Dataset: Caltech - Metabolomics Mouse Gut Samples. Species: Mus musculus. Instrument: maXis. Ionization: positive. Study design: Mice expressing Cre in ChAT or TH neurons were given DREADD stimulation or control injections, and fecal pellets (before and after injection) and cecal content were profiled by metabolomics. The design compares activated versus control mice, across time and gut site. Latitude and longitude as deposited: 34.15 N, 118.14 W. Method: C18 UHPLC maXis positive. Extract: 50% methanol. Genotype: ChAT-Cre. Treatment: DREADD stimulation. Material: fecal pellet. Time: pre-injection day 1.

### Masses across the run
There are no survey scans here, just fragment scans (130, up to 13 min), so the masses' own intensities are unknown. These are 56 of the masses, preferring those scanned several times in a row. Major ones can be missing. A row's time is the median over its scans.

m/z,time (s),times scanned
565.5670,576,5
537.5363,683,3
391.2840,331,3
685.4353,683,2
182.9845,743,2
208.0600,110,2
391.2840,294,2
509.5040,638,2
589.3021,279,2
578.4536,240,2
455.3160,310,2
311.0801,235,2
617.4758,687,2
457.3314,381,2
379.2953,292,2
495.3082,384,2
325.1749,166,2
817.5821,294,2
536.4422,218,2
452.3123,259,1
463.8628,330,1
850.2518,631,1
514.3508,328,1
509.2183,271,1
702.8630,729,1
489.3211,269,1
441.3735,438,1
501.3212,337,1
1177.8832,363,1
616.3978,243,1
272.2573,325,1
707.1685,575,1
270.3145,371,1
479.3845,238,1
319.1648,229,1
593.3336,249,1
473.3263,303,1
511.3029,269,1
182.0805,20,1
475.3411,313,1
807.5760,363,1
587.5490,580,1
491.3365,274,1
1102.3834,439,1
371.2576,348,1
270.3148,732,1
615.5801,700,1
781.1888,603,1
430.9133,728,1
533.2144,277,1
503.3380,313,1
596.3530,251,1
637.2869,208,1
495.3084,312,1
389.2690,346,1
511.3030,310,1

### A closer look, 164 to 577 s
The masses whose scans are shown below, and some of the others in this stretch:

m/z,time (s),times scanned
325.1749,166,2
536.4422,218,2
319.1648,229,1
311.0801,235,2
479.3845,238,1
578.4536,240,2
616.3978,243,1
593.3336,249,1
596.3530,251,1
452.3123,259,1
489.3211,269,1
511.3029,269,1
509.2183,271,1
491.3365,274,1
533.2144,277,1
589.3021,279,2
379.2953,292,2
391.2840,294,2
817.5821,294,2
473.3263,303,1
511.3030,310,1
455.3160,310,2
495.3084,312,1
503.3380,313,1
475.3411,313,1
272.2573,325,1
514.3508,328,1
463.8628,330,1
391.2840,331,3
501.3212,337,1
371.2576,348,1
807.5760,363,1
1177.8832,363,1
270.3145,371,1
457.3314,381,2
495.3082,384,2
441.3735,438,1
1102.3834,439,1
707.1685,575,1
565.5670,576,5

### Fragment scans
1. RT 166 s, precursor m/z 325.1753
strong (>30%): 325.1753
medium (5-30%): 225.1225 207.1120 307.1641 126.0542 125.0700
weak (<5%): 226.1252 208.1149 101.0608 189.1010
Best ion formula, uncertain: C16H25N2O5+. This spectrum alone may not be enough to confirm it.
Assigned peaks: m/z 125.0700 C6H9N2O+; m/z 126.0542 C6H8NO2+; m/z 189.1010 C11H13N2O+; m/z 207.1120 C11H15N2O2+; m/z 225.1225 C11H17N2O3+; m/z 307.1641 C16H23N2O4+; m/z 325.1753 C16H25N2O5+ precursor

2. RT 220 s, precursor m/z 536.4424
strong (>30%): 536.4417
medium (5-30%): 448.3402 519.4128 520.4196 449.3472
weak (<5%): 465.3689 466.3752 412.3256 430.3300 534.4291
C31H58N3O4+; most likely C31H57N3O4 as [M+H]+. No structure assigned. Likely class: Steroids and steroid derivatives.
Assigned peaks: m/z 448.3402 C27H46NO4+; m/z 449.3472 C27H47NO4+•; m/z 519.4128 C31H55N2O4+; m/z 520.4196 C31H56N2O4+•; m/z 536.4417 C31H58N3O4+ precursor
Candidates for C31H57N3O4 [M+H]+, with the chance of each: 13% CC(CCC(=O)NCCCNCCCCN)C1CCC2C3C(O)C(O)C4CC(O)CCC4(C)C3CCC12C (in silico); 3% Spermidine-CA, CC(CCC(=O)NCCCNCCCCN)C1CCC2C3C(O)CC4CC(O)CCC4(C)C3CC(O)C12C (in silico); 84% other

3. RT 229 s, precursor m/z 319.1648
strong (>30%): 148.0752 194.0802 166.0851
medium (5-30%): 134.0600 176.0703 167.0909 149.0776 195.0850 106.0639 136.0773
C17H23N2O4+; most likely C17H22N2O4 as [M+H]+. No structure assigned.
Assigned peaks: m/z 106.0639 C7H8N+; m/z 134.0600 C8H8NO+; m/z 148.0752 C9H10NO+; m/z 166.0851 C9H12NO2+; m/z 176.0703 C10H10NO2+; m/z 194.0802 C10H12NO3+

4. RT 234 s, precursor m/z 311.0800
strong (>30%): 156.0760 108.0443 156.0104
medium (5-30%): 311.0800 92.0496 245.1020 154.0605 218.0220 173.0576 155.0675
[M+H]+ of C12H14N4O4S, probably Sulfadimethoxine, COc1cc(NS(=O)(=O)c2ccc(N)cc2)nc(OC)n1. Likely class: Benzene and substituted derivatives.
Assigned peaks: m/z 92.0496 C6H6N+; m/z 108.0443 C6H6NO+; m/z 154.0605 C6H8N3O2+; m/z 156.0104 C6H6NO2S+; m/z 156.0760 C6H10N3O2+; m/z 218.0220 C6H8N3O4S+; m/z 245.1020 C12H13N4O2+; m/z 311.0800 C12H15N4O4S+ precursor
Candidates for C12H14N4O4S [M+H]+, with the chance of each: 79% Sulfadimethoxine, COc1cc(NS(=O)(=O)c2ccc(N)cc2)nc(OC)n1; 9% sulphamoprine, COc1cc(OC)nc(NS(=O)(=O)c2ccc(N)cc2)n1; 5% Sulfadoxine, COc1ncnc(NS(=O)(=O)c2ccc(N)cc2)c1OC; 7% other

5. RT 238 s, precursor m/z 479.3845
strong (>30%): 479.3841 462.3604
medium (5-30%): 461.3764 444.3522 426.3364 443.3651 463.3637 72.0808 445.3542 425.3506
Neutral losses: 3 H2O to 425.3506. By mass alone: 72.0808 C4H10N+. Formula: undetermined. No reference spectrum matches.

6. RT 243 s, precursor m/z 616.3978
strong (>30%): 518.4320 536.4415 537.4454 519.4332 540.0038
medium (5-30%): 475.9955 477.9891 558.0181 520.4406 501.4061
C31H58N3O7S+; most likely C31H57N3O7S as [M+H]+. No structure assigned.
Assigned peaks: m/z 501.4061 C28H57N2O3S+; m/z 518.4320 C31H56N3O3+; m/z 536.4415 C31H58N3O4+
Candidates for C31H57N3O7S [M+H]+, with the chance of each: 11% CC(CCC(=O)NCCCCNCCCN)C1CCC2C3C(O)CC4CC(OS(=O)(=O)O)CCC4(C)C3CC(O)C12C (in silico); 5% CC(CCC(=O)NCCCNCCCCN)C1CCC2C3C(O)CC4CC(OS(=O)(=O)O)CCC4(C)C3CC(O)C12C (in silico); 5% CC(CCC(=O)NCCCCNCCCN)C1CCC2C3C(OS(=O)(=O)O)CC4CC(O)CCC4(C)C3CC(O)C12C (in silico); 79% other

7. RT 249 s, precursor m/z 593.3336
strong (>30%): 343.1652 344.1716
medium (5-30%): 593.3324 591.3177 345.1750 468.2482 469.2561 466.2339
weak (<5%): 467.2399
C33H45N4O6+; most likely C33H44N4O6 as [M+H]+. No structure assigned. Likely class: Tetrapyrroles and derivatives.
Assigned peaks: m/z 343.1652 C19H23N2O4+; m/z 344.1716 C19H24N2O4+•; m/z 467.2399 C28H35O6+; m/z 468.2482 C26H34N3O5+; m/z 469.2561 C28H37O6+; m/z 593.3324 C33H45N4O6+ precursor
Candidates for C33H44N4O6 [M+H]+, with the chance of each: 12% CCC1=C(C)C(=O)NC1CC1=NC(=Cc2[nH]c(CC3NC(=O)C(CC)C3C)c(C)c2CCC(=O)O)C(CCC(=O)O)=C1C (in silico); 4% CCC=C(C)C(Cc1[nH]c(C=C2N=C(CC3NC(=O)C(C)=C3CC)C(C)=C2CCC(=O)O)c(CCC(=O)O)c1C)NC=O; 84% other

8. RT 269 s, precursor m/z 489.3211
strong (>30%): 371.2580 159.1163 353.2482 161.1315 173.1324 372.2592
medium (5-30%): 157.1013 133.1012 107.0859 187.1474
Best ion formula, uncertain: C29H45O6+. A better scan would help confirm this.
Assigned peaks: m/z 107.0859 C8H11+; m/z 133.1012 C10H13+; m/z 157.1013 C12H13+; m/z 159.1163 C12H15+; m/z 161.1315 C12H17+; m/z 173.1324 C13H17+; m/z 187.1474 C14H19+; m/z 371.2580 C24H35O3+
Candidates for C29H44O6 [M+H]+, with the chance of each: 23% CC1(C)CCC2(C(=O)O)CCC3=C(CCC4C3(C)CCC3C4(C)CC(O)C(O)C3(C)C(=O)O)C2C1; 77% other

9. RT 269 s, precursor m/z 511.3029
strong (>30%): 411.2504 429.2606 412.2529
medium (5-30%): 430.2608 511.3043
C29H44NaO6+; most likely C29H44O6 as [M+Na]+. No structure assigned. Another ion of the same compound would help confirm this.

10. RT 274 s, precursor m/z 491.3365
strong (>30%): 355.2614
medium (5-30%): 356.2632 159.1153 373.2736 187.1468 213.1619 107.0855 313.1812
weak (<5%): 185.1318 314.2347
Best ion formula, uncertain: C29H47O6+. Likely class: Steroids and steroid derivatives.
Assigned peaks: m/z 107.0855 C8H11+; m/z 159.1153 C12H15+; m/z 185.1318 C14H17+; m/z 187.1468 C14H19+; m/z 213.1619 C16H21+; m/z 355.2614 C24H35O2+; m/z 373.2736 C24H37O3+
Candidates for C29H46O6 [M+H]+, with the chance of each: 15% CC(O)=C=C(C)OC1CCC2(C)C(C1)CC(O)C1C2CC(O)C2(C)C(C(C)CCC(=O)O)CCC12; 85% other

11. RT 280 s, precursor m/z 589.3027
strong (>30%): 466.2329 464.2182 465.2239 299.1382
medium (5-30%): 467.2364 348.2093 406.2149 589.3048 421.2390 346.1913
C33H41N4O6+; most likely C33H40N4O6 as [M+H]+. No structure assigned.
Assigned peaks: m/z 299.1382 C17H19N2O3+; m/z 406.2149 C29H28NO+; m/z 466.2329 C26H32N3O5+; m/z 589.3048 C33H41N4O6+ precursor
Candidates for C33H40N4O6 [M+H]+, with the chance of each: 13% CC=C1C(=CC2=NC(=Cc3[nH]c(CC4NC(=O)C(CC)=C4C)c(C)c3CCC(=O)O)C(CCC(=O)O)=C2C)NC(=O)C1C (in silico); 87% other

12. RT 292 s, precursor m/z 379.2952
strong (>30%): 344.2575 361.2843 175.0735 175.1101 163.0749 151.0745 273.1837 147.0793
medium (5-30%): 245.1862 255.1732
C22H39N2O3+; most likely C22H38N2O3 as [M+H]+. No structure assigned.
Assigned peaks: m/z 147.0793 C10H11O+; m/z 151.0745 C9H11O2+; m/z 163.0749 C10H11O2+; m/z 175.1101 C12H15O+; m/z 245.1862 C12H25N2O3+; m/z 344.2575 C22H34NO2+; m/z 361.2843 C22H37N2O2+

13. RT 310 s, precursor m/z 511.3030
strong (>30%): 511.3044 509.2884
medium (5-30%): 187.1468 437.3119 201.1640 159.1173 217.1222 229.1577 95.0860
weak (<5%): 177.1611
By mass alone: 95.0860 C7H11+. Formula: undetermined. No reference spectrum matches.

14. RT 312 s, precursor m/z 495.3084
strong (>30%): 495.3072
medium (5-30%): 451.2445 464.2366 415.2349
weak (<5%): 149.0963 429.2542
C29H44NaO5+; most likely C29H44O5 as [M+Na]+. No structure assigned. Another ion of the same compound would help confirm this.
Assigned peaks: m/z 149.0963 C10H13O+; m/z 451.2445 C26H36NaO5+; m/z 495.3072 C29H44NaO5+ precursor

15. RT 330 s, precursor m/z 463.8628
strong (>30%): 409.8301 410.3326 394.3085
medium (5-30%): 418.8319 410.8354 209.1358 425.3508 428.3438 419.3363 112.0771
Neutral losses: 3 H2O to 409.8301. Formula: undetermined. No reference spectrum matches.

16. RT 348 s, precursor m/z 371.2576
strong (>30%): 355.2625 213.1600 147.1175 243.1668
Best ion formula, uncertain: C24H35O3+.

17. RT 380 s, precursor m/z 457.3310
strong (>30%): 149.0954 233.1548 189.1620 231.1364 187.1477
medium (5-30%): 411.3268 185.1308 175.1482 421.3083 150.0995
C29H45O4+; most likely C29H44O4 as [M+H]+. No structure assigned.
Assigned peaks: m/z 149.0954 C10H13O+; m/z 175.1482 C13H19+; m/z 185.1308 C14H17+; m/z 187.1477 C14H19+; m/z 231.1364 C15H19O2+; m/z 421.3083 C29H41O2+
Candidates for C29H44O4 [M+H]+, with the chance of each: 11% 30-Norhederagenin, C=C1CCC2(C(=O)O)CCC3(C)C(=CCC4C5(C)CCC(O)C(C)(CO)C5CCC43C)C2C1; 4% CC(C)=CCCC1=C2C(CC3(C)C2CC(O)C2C4(C)CCC(O)C(C)C4CCC23C)OC1=O; 85% other

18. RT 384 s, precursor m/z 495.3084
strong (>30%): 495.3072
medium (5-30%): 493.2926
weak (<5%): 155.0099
Best ion formula, uncertain: C29H44NaO5+. Another ion of the same compound would help confirm this.

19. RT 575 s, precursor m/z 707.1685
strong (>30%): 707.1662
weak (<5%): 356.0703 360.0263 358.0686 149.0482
Reads as siloxane background ion. A better scan would help confirm this.

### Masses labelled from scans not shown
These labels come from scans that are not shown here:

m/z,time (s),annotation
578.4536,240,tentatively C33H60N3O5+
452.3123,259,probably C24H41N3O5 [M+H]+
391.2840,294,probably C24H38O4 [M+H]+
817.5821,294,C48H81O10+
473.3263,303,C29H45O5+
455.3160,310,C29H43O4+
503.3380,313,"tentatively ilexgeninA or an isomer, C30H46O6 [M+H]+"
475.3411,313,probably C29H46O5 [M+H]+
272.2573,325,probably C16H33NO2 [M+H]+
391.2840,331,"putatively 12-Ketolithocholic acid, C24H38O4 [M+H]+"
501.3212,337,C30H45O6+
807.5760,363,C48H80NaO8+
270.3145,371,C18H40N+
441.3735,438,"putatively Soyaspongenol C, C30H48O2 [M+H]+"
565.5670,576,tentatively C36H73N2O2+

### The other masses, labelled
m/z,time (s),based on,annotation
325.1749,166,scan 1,tentatively C16H25N2O5+
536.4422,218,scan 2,probably C31H57N3O4 [M+H]+
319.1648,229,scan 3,probably C17H22N2O4 [M+H]+
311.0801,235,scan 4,"likely Sulfadimethoxine, C12H14N4O4S [M+H]+, often an added standard"
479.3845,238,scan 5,unassigned
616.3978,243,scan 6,probably C31H57N3O7S [M+H]+
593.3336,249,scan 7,probably C33H44N4O6 [M+H]+
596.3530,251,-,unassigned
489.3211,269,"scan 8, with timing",probably [M+H]+ of the molecule that gives 511.3029 (C29H44O6)
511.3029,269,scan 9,probably C29H44O6 [M+Na]+
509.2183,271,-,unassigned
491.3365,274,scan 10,tentatively C29H47O6+
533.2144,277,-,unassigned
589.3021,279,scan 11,probably C33H40N4O6 [M+H]+
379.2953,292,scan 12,probably C22H38N2O3 [M+H]+
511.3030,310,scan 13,unassigned
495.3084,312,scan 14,probably C29H44O5 [M+Na]+
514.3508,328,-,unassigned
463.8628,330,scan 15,unassigned
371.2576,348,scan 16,tentatively C24H35O3+
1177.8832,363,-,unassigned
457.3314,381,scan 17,probably C29H44O4 [M+H]+
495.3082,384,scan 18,tentatively C29H44NaO5+
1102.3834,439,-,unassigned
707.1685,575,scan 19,probably a siloxane background ion

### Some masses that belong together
- At 269 s, 2 masses probably come from one molecule, C29H44O6: 511.3029 [M+Na]+ and 489.3211 [M+H]+.